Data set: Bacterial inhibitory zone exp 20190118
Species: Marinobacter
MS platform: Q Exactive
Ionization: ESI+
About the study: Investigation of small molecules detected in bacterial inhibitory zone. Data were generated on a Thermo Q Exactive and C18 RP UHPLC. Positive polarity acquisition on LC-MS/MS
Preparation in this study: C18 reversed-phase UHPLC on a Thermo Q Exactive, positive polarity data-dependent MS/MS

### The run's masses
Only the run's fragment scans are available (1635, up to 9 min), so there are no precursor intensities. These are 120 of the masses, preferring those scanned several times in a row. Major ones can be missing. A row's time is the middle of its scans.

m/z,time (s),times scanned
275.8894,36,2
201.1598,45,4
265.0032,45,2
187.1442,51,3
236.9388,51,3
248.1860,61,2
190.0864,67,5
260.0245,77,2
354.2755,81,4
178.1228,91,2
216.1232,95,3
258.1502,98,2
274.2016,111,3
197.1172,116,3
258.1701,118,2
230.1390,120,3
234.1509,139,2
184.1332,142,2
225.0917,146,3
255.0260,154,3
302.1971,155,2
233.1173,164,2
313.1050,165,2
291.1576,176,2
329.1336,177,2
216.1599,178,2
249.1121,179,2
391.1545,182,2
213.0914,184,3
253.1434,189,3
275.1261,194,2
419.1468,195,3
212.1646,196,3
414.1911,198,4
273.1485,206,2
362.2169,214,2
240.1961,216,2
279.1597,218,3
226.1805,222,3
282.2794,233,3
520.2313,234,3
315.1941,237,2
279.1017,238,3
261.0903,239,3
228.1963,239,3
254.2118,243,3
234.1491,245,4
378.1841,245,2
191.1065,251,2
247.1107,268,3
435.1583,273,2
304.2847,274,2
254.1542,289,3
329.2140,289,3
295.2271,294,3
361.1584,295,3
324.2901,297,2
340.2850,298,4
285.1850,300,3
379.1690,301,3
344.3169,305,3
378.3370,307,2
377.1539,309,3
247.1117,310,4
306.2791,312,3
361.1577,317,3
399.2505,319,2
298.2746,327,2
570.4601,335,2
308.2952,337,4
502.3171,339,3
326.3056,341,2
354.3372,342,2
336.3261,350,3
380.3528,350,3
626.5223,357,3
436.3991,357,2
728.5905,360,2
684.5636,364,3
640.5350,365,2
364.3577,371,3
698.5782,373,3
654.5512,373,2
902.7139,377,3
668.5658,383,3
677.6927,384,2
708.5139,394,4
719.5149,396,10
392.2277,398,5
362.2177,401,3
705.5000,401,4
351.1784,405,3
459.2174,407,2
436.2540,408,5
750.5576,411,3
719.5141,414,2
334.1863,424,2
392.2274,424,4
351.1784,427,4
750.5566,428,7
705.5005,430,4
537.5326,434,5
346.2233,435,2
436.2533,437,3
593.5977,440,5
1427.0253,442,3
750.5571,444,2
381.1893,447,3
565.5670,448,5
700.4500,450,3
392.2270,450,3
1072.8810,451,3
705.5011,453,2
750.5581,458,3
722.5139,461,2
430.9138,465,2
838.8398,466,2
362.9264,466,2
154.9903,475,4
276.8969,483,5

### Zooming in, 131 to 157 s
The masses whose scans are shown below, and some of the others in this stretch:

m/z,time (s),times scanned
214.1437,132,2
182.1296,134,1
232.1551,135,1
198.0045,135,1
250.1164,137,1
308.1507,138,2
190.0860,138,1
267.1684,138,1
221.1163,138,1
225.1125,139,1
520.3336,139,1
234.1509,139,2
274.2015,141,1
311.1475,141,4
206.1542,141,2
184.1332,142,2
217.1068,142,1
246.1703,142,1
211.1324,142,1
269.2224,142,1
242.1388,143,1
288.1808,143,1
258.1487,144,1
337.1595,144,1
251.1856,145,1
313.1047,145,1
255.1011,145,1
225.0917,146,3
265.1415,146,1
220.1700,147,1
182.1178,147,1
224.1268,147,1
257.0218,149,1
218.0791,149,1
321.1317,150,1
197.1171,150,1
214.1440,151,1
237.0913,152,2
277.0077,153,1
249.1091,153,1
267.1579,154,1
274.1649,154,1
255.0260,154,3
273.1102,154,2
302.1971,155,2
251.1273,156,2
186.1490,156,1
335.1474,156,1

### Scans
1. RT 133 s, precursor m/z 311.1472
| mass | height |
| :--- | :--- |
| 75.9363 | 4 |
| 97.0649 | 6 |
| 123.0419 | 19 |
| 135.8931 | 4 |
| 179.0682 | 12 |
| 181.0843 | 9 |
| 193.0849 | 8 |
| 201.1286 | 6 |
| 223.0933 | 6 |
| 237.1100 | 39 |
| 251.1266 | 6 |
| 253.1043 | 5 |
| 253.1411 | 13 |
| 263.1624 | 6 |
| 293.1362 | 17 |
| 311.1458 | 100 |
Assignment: Ion C14H24NaO6+, likely [M+Na]+ of C14H24O6; structure open.
Annotated peaks:
- 311.1458 C14H24NaO6+ precursor
- 293.1362 C14H22NaO5+
- 253.1411 C12H22NaO4+
- 253.1043 C11H18NaO5+
- 251.1266 C12H20NaO4+
- 237.1100 C11H18NaO4+
- 223.0933 C10H16NaO4+
- 181.0843 C8H14NaO3+
- 179.0682 C8H12NaO3+
- 123.0419 C5H8NaO2+
- 97.0649 C6H9O+

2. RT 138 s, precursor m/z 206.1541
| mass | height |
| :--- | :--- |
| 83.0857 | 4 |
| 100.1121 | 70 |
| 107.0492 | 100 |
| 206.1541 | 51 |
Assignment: Ion C13H20NO+, likely [M+H]+ of C13H19NO; structure open.
Annotated peaks:
- 206.1541 C13H20NO+ precursor
- 107.0492 C7H7O+
- 100.1121 C6H14N+
Candidates for C13H19NO [M+H]+, with the chance of each:
- 2-[(cyclohexylamino)methyl]phenol, Oc1ccccc1CNC1CCCCC1 46%
- none of these 54%

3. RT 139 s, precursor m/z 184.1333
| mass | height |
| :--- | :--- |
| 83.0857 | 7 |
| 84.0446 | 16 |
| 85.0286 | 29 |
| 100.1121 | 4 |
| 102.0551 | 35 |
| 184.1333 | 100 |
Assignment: Composition C10H18NO2+; not identified further.
Annotated peaks:
- 184.1333 C10H18NO2+ precursor
- 102.0551 C4H8NO2+
- 100.1121 C6H14N+
- 85.0286 C4H5O2+
- 84.0446 C4H6NO+
- 83.0857 C6H11+

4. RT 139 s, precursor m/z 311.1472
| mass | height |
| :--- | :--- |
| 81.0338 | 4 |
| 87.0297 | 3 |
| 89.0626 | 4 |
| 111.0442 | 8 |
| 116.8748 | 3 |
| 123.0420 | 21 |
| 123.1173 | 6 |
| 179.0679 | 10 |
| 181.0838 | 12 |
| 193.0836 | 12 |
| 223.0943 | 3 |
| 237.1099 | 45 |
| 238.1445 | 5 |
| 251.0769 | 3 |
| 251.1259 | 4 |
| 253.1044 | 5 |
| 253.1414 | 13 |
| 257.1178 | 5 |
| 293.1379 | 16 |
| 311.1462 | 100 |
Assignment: Ion C14H24NaO6+, likely [M+Na]+ of C14H24O6; structure open.
Annotated peaks:
- 311.1462 C14H24NaO6+ precursor
- 253.1414 C12H22NaO4+
- 253.1044 C11H18NaO5+
- 251.1259 C12H20NaO4+
- 237.1099 C11H18NaO4+
- 223.0943 C10H16NaO4+
- 193.0836 C9H14NaO3+
- 181.0838 C8H14NaO3+
- 179.0679 C8H12NaO3+
- 123.1173 C9H15+
- 123.0420 C5H8NaO2+
- 111.0442 C6H7O2+
- 81.0338 C5H5O+

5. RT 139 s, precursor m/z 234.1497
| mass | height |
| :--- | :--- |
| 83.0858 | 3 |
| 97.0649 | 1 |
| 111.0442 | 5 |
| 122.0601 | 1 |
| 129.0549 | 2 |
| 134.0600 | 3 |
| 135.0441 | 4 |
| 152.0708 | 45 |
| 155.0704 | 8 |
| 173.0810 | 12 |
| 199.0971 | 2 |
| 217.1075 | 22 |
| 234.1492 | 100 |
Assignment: Composition C14H20NO2+; not identified further.
Annotated peaks:
- 234.1492 C14H20NO2+ precursor
- 152.0708 C8H10NO2+
- 135.0441 C8H7O2+
- 134.0600 C8H8NO+
- 111.0442 C6H7O2+
- 83.0858 C6H11+

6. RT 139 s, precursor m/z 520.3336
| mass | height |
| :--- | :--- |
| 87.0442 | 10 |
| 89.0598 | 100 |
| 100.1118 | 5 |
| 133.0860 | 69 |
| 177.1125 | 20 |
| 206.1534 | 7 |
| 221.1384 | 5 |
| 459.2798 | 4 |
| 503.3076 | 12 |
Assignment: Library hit: undecaethylene glycol; C22H46O12; [M+NH4]+; OCCOCCOCCOCCOCCOCCOCCOCCOCCOCCOCCO.
Annotated peaks:
- 503.3076 C22H47O12+
- 221.1384 C10H21O5+ (*CCOCCOCCOCCOCCO)
- 177.1125 C8H17O4+ (*CCOCCOCCOCCO)
- 133.0860 C6H13O3+ (*CCOCCOCCO)
- 89.0598 C4H9O2+ (*CCOCCO)
- 87.0442 C4H7O2+

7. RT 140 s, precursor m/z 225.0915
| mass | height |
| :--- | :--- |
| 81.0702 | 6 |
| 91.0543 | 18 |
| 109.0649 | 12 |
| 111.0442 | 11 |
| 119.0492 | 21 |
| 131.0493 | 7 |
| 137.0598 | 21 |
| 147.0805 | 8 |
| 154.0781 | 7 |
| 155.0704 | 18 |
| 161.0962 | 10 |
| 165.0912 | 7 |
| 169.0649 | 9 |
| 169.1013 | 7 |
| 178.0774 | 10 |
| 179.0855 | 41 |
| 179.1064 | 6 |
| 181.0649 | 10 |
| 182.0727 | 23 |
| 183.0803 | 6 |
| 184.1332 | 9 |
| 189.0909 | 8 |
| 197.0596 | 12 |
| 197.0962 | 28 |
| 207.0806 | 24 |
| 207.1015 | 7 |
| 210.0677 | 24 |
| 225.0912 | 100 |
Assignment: Composition C15H13O2+; not identified further.
Annotated peaks:
- 225.0912 C15H13O2+ precursor
- 210.0677 C14H10O2+•
- 207.0806 C15H11O+
- 197.0962 C14H13O+
- 197.0596 C13H9O2+
- 183.0803 C13H11O+
- 182.0727 C13H10O+•
- 181.0649 C13H9O+
- 179.0855 C14H11+
- 178.0774 C14H10+•
- 169.1013 C13H13+
- 169.0649 C12H9O+
- 154.0781 C12H10+•
- 137.0598 C8H9O2+
- 131.0493 C9H7O+
- 119.0492 C8H7O+
- 111.0442 C6H7O2+
- 109.0649 C7H9O+
- 91.0543 C7H7+

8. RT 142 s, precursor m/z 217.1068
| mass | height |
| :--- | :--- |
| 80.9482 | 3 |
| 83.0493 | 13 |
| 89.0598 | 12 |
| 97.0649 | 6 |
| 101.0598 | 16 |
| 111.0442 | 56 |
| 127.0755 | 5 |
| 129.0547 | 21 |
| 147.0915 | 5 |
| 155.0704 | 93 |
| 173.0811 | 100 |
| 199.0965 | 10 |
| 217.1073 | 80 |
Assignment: Composition C10H17O5+; not identified further.
Annotated peaks:
- 217.1073 C10H17O5+ precursor
- 199.0965 C10H15O4+
- 173.0811 C8H13O4+
- 155.0704 C8H11O3+
- 129.0547 C6H9O3+
- 127.0755 C7H11O2+
- 111.0442 C6H7O2+
- 101.0598 C5H9O2+
- 97.0649 C6H9O+
- 89.0598 C4H9O2+
- 83.0493 C5H7O+

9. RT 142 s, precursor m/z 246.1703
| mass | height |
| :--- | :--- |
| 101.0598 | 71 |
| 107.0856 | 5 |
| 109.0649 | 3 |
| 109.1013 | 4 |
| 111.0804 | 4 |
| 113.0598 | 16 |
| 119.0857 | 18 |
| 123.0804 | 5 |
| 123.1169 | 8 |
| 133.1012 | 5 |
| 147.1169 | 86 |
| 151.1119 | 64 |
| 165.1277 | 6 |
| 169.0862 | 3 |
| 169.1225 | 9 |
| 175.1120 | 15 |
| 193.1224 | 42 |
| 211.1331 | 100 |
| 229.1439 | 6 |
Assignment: Composition C12H24NO4+; not identified further.
Annotated peaks:
- 229.1439 C12H21O4+
- 211.1331 C12H19O3+
- 193.1224 C12H17O2+
- 175.1120 C12H15O+
- 169.1225 C10H17O2+
- 165.1277 C11H17O+
- 151.1119 C10H15O+
- 147.1169 C11H15+
- 133.1012 C10H13+
- 123.1169 C9H15+
- 123.0804 C8H11O+
- 119.0857 C9H11+
- 113.0598 C6H9O2+
- 107.0856 C8H11+
- 101.0598 C5H9O2+

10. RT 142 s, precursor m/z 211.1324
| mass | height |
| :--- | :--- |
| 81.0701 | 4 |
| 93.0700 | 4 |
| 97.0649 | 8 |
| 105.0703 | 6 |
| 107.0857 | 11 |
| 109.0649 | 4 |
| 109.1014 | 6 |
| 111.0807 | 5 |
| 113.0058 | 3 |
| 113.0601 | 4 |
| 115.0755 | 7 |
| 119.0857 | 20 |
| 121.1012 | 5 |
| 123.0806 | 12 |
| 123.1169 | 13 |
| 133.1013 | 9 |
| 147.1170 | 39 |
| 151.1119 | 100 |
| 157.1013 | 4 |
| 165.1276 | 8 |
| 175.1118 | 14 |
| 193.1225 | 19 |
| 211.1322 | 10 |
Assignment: Composition C12H19O3+; not identified further.
Annotated peaks:
- 211.1322 C12H19O3+ precursor
- 193.1225 C12H17O2+
- 175.1118 C12H15O+
- 165.1276 C11H17O+
- 157.1013 C12H13+
- 151.1119 C10H15O+
- 147.1170 C11H15+
- 133.1013 C10H13+
- 123.1169 C9H15+
- 123.0806 C8H11O+
- 121.1012 C9H13+
- 119.0857 C9H11+
- 115.0755 C6H11O2+
- 113.0601 C6H9O2+
- 111.0807 C7H11O+
- 109.1014 C8H13+
- 109.0649 C7H9O+
- 107.0857 C8H11+
- 105.0703 C8H9+
- 97.0649 C6H9O+

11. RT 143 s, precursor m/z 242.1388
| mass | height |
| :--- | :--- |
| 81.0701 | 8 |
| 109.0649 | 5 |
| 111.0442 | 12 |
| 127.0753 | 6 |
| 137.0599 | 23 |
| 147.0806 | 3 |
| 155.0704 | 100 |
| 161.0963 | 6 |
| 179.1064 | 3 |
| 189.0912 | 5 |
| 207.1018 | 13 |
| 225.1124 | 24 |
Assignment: Ion C12H20NO4+, likely [M+NH4]+ of C12H16O4; structure open.
Annotated peaks:
- 225.1124 C12H17O4+
- 207.1018 C12H15O3+
- 189.0912 C12H13O2+
- 161.0963 C11H13O+
- 155.0704 C8H11O3+
- 137.0599 C8H9O2+
- 127.0753 C7H11O2+
- 111.0442 C6H7O2+
- 109.0649 C7H9O+
- 81.0701 C6H9+

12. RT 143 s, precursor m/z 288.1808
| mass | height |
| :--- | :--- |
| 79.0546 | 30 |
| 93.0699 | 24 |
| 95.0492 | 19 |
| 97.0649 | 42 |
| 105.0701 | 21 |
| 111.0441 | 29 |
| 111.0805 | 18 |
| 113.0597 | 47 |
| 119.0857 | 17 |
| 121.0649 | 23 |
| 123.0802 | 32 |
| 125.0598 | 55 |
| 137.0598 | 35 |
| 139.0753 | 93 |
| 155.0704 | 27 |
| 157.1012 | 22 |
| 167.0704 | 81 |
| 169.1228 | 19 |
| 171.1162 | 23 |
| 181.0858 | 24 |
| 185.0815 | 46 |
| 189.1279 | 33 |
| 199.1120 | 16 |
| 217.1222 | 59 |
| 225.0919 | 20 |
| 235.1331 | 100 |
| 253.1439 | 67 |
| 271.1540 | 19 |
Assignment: Ion C14H26NO5+, likely [M+NH4]+ of C14H22O5; structure open.
Annotated peaks:
- 271.1540 C14H23O5+
- 253.1439 C14H21O4+
- 235.1331 C14H19O3+
- 217.1222 C14H17O2+
- 199.1120 C14H15O+
- 189.1279 C13H17O+
- 185.0815 C9H13O4+
- 171.1162 C13H15+
- 169.1228 C10H17O2+
- 157.1012 C12H13+
- 155.0704 C8H11O3+
- 139.0753 C8H11O2+
- 137.0598 C8H9O2+
- 125.0598 C7H9O2+
- 123.0802 C8H11O+
- 121.0649 C8H9O+
- 119.0857 C9H11+
- 113.0597 C6H9O2+
- 111.0805 C7H11O+
- 111.0441 C6H7O2+
- 105.0701 C8H9+
- 97.0649 C6H9O+
- 95.0492 C6H7O+
- 93.0699 C7H9+
- 79.0546 C6H7+

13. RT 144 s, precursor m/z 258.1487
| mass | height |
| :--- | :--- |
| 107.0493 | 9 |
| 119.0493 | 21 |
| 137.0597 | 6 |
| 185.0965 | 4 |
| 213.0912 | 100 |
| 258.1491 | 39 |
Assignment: Composition C16H20NO2+; not identified further. Class: Benzene and substituted derivatives.
Annotated peaks:
- 258.1491 C16H20NO2+ precursor
- 213.0912 C14H13O2+
- 137.0597 C8H9O2+
- 119.0493 C8H7O+
- 107.0493 C7H7O+

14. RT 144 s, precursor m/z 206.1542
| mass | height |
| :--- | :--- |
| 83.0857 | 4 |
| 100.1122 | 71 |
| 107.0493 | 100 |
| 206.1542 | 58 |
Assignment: Ion C13H20NO+, likely [M+H]+ of C13H19NO; structure open.
Annotated peaks:
- 206.1542 C13H20NO+ precursor
- 107.0493 C7H7O+
- 100.1122 C6H14N+
Candidates for C13H19NO [M+H]+, with the chance of each:
- 2-[(cyclohexylamino)methyl]phenol, Oc1ccccc1CNC1CCCCC1 46%
- none of these 54%

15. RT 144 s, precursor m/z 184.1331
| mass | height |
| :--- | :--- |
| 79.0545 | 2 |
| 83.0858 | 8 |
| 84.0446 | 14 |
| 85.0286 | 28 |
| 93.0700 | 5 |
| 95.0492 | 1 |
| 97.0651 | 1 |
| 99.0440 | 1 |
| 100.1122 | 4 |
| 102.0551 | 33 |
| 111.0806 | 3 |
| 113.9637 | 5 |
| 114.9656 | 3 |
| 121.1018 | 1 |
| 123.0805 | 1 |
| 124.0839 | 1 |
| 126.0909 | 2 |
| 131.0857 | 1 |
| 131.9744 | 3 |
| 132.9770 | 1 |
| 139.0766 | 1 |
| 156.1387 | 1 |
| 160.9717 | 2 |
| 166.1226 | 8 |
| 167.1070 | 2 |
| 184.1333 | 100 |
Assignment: Composition C10H18NO2+; not identified further.
Annotated peaks:
- 184.1333 C10H18NO2+ precursor
- 167.1070 C10H15O2+
- 166.1226 C10H16NO+
- 126.0909 C7H12NO+
- 111.0806 C7H11O+
- 102.0551 C4H8NO2+
- 100.1122 C6H14N+
- 93.0700 C7H9+
- 85.0286 C4H5O2+
- 84.0446 C4H6NO+
- 83.0858 C6H11+
- 79.0545 C6H7+

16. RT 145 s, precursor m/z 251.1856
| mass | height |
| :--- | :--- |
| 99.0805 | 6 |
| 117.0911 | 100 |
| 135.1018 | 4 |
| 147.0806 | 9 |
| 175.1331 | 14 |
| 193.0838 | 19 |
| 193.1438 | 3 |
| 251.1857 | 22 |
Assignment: Ion C12H27O5+, likely [M+H]+ of C12H26O5; structure open.
Annotated peaks:
- 251.1857 C12H27O5+ precursor
- 175.1331 C9H19O3+
- 135.1018 C6H15O3+
- 117.0911 C6H13O2+
- 99.0805 C6H11O+
Candidates for C12H26O5 [M+H]+, with the chance of each:
- CC(O)COCC(C)OC(C)COCC(C)O 29%
- Tetrapropylene glycol, CC(O)COC(C)COC(C)COC(C)CO 18%
- CC(O)COC(C)COCC(C)OCC(C)O 17%
- 1-[2-[2-(2-hydroxypropoxy)propoxy]propoxy]propan-2-ol, CC(O)COCC(C)OCC(C)OCC(C)O 9%
- 3-[3-[3-(3-hydroxypropoxy)propoxy]propoxy]propan-1-ol, OCCCOCCCOCCCOCCCO 9%
- none of these 18%

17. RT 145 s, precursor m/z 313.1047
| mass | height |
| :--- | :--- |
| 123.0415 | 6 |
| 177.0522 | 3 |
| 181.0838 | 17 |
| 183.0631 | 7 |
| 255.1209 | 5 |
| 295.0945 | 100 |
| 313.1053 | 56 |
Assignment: Composition C16H18NaO5+; not identified further. Another ion of the same compound would help confirm this.
Annotated peaks:
- 313.1053 C16H18NaO5+ precursor
- 295.0945 C16H16NaO4+
- 183.0631 C7H12NaO4+
- 181.0838 C8H14NaO3+
- 123.0415 C5H8NaO2+

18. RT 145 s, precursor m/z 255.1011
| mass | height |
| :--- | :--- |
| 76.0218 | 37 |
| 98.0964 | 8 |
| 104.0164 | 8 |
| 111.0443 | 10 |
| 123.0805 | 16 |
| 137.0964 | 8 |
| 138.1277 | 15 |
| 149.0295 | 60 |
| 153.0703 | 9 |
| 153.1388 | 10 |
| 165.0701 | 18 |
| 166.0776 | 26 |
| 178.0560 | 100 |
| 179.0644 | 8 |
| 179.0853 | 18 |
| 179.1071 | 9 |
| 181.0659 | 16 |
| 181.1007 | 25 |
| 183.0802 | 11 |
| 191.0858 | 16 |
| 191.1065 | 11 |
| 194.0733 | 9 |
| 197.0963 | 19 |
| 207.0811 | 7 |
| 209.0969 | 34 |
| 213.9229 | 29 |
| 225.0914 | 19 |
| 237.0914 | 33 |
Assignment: Composition C16H15O3+; not identified further. May be an in-source fragment.

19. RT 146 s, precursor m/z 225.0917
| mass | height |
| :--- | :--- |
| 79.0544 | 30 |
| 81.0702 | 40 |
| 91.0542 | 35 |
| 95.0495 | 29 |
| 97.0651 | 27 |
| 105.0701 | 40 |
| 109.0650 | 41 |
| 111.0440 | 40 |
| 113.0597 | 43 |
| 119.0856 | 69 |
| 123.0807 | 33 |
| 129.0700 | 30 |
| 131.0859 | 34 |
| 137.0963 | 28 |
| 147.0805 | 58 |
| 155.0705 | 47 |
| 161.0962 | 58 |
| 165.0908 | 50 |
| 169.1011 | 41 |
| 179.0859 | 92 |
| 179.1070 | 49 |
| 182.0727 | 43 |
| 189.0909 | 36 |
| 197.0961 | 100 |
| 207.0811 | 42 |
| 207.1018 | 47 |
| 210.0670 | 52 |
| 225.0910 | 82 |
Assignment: Composition C15H13O2+; not identified further.
Annotated peaks:
- 225.0910 C15H13O2+ precursor
- 210.0670 C14H10O2+•
- 207.0811 C15H11O+
- 197.0961 C14H13O+
- 182.0727 C13H10O+•
- 179.0859 C14H11+
- 169.1011 C13H13+
- 129.0700 C10H9+
- 111.0440 C6H7O2+
- 109.0650 C7H9O+
- 105.0701 C8H9+
- 95.0495 C6H7O+
- 91.0542 C7H7+
- 79.0544 C6H7+

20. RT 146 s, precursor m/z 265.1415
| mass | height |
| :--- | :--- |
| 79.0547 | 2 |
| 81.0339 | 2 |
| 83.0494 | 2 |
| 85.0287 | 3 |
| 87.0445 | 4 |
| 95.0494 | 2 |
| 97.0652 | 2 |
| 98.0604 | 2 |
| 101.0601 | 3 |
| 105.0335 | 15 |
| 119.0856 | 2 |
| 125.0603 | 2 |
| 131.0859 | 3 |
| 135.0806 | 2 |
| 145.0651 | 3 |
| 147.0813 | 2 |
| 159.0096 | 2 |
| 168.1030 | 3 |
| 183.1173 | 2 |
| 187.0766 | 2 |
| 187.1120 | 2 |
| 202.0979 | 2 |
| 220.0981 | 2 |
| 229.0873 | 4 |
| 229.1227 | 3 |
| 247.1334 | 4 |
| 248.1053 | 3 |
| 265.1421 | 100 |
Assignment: Low-mass fragments fit 125.0603 C7H9O2+, 119.0856 C9H11+, 101.0601 C5H9O2+, 98.0604 C5H8NO+, 97.0652 C6H9O+, 95.0494 C6H7O+, 87.0445 C4H7O2+, 85.0287 C4H5O2+, 83.0494 C5H7O+, 81.0339 C5H5O+, 79.0547 C6H7+.

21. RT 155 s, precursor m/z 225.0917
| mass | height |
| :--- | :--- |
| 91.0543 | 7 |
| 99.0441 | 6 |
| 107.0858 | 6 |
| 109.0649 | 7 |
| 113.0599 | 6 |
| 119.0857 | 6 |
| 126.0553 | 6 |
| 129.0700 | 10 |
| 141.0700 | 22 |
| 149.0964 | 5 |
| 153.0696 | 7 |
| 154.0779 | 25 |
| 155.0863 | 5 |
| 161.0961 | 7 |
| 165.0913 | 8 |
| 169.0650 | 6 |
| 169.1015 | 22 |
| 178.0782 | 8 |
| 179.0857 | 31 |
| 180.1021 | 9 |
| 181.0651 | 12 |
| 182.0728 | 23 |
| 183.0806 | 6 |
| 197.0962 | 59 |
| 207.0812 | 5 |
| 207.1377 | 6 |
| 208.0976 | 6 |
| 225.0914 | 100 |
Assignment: Composition C15H13O2+; not identified further.
Annotated peaks:
- 225.0914 C15H13O2+ precursor
- 207.0812 C15H11O+
- 197.0962 C14H13O+
- 183.0806 C13H11O+
- 182.0728 C13H10O+•
- 181.0651 C13H9O+
- 179.0857 C14H11+
- 178.0782 C14H10+•
- 169.1015 C13H13+
- 169.0650 C12H9O+
- 155.0863 C12H11+
- 154.0779 C12H10+•
- 153.0696 C12H9+
- 141.0700 C11H9+
- 129.0700 C10H9+
- 109.0649 C7H9O+
- 99.0441 C5H7O2+
- 91.0543 C7H7+

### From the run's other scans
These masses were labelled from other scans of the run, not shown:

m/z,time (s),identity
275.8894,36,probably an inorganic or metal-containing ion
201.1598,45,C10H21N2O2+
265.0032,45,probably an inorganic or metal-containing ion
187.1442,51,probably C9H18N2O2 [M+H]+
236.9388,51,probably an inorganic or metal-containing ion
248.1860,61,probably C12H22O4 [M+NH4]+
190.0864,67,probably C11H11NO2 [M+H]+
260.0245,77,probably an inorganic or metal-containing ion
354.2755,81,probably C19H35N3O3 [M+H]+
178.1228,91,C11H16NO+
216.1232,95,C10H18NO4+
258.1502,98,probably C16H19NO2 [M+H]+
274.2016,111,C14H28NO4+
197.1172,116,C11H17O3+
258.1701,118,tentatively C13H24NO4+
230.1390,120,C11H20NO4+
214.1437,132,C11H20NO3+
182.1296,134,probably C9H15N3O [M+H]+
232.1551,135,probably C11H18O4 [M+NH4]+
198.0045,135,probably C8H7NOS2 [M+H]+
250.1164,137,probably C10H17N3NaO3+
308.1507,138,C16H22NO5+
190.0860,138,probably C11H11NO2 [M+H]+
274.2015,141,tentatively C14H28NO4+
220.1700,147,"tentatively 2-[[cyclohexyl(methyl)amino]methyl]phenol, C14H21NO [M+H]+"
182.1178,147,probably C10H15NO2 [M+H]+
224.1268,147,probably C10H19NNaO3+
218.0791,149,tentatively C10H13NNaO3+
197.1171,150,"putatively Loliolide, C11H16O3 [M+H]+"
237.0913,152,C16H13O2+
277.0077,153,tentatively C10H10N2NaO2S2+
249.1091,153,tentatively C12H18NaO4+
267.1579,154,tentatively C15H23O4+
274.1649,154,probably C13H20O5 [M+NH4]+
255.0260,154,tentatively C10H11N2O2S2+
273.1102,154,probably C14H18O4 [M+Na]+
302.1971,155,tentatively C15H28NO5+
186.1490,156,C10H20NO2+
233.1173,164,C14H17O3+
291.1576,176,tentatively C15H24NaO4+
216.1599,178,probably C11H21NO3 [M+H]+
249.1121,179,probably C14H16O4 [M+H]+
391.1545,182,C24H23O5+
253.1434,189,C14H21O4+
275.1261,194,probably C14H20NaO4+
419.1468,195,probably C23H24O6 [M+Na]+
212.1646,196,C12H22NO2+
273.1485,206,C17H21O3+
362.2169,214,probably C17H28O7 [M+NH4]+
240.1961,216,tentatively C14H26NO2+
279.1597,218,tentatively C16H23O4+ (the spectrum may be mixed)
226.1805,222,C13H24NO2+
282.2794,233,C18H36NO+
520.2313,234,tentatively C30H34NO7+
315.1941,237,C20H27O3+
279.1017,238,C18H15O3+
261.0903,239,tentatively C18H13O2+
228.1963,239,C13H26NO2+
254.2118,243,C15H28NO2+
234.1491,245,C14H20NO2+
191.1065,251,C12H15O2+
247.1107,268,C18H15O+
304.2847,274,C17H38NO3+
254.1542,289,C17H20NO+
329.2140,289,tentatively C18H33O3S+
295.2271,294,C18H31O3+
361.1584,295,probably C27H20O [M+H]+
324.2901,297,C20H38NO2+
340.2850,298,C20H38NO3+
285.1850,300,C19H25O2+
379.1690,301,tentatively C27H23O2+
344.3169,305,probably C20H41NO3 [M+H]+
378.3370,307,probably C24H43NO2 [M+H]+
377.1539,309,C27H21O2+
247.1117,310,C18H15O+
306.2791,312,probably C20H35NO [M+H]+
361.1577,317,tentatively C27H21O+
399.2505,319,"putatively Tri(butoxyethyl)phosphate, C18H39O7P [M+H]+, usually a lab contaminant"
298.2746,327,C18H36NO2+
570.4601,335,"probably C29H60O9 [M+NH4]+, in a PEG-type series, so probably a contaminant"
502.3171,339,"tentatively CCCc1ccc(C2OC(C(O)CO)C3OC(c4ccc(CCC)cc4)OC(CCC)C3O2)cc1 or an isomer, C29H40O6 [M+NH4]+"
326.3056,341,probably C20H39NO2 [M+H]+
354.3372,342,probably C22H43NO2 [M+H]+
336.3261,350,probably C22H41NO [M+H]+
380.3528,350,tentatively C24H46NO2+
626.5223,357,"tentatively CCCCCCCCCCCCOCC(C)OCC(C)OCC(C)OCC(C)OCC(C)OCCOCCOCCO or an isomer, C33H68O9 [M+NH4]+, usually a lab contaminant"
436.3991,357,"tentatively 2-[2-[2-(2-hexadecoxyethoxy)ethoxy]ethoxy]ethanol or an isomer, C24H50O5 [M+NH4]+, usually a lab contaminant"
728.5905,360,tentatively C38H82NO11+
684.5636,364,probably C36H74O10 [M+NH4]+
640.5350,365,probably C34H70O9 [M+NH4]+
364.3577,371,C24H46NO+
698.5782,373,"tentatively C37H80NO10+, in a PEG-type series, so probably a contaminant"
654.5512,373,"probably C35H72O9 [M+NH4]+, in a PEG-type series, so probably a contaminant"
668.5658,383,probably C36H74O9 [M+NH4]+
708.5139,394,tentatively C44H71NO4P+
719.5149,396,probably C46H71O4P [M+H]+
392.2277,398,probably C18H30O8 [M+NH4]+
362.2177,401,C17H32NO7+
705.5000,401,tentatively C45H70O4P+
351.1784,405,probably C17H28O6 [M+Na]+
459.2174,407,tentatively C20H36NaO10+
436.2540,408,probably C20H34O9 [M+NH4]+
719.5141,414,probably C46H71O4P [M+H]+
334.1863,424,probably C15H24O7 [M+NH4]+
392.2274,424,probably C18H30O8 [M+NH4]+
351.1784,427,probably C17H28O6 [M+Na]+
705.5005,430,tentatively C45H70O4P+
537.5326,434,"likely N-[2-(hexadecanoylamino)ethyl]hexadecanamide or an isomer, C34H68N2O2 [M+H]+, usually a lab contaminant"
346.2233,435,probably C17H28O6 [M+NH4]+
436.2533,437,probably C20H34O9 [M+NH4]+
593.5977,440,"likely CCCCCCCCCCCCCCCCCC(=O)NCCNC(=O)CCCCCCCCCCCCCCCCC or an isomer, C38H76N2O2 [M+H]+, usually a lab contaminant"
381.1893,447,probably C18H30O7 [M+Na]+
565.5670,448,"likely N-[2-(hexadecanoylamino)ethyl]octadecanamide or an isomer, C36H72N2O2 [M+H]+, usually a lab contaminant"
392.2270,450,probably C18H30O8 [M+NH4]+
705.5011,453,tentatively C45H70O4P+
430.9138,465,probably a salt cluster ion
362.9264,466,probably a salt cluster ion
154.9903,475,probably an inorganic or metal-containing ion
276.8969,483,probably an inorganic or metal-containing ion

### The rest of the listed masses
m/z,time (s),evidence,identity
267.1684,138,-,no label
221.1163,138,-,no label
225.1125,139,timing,probably [M+H]+ of the molecule that gives 242.1388 (C12H16O4)
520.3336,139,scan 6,"putatively undecaethylene glycol, C22H46O12 [M+NH4]+, usually a lab contaminant"
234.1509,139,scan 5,C14H20NO2+
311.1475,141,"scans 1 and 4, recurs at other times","probably C14H24O6 [M+Na]+ (perhaps background, or a peak's tail)"
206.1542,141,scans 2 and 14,probably C13H19NO [M+H]+
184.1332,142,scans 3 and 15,C10H18NO2+
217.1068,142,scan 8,C10H17O5+
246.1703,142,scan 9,C12H24NO4+
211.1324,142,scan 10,C12H19O3+
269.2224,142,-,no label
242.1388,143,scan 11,probably C12H16O4 [M+NH4]+
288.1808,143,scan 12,probably C14H22O5 [M+NH4]+
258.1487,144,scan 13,C16H20NO2+
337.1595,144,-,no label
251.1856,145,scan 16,probably C12H26O5 [M+H]+
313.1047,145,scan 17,probably C16H18NaO5+
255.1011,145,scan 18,probably C16H15O3+
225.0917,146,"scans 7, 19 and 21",C15H13O2+
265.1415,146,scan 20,no label
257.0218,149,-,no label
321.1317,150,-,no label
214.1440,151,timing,probably [M+NH4]+ of the molecule that gives 197.1171 (putatively Loliolide)
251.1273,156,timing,probably [M+H]+ of the molecule that gives 273.1102 (C14H18O4)
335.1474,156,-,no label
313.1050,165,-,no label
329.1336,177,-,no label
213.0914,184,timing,probably [M+H-2H2O]+ of the molecule that gives 249.1121 (C14H16O4)
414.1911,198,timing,probably [M+NH4]+ of the molecule that gives 419.1468 (C23H24O6)
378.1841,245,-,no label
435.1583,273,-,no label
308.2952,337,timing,probably [M+H-H2O]+ of the molecule that gives 326.3056 (C20H39NO2)
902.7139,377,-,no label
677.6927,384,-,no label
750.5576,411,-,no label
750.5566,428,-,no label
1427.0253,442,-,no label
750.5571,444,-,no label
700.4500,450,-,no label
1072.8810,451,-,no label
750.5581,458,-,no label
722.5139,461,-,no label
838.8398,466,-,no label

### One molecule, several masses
- At 143 s, 2 masses probably come from one molecule, C12H16O4: 242.1388 [M+NH4]+ and 225.1125 [M+H]+.
- At 150 s, 2 masses probably come from one molecule, putatively Loliolide (C11H16O3): 197.1171 [M+H]+ and 214.1440 [M+NH4]+.
- At 154 s, 2 masses probably come from one molecule, C14H18O4: 273.1102 [M+Na]+ and 251.1273 [M+H]+.
- At 179 s, 2 masses probably come from one molecule, C14H16O4: 249.1121 [M+H]+ and 213.0914 [M+H-2H2O]+.
- At 195 s, 2 masses probably come from one molecule, C23H24O6: 419.1468 [M+Na]+ and 414.1911 [M+NH4]+.
- At 341 s, 2 masses probably come from one molecule, C20H39NO2: 326.3056 [M+H]+ and 308.2952 [M+H-H2O]+.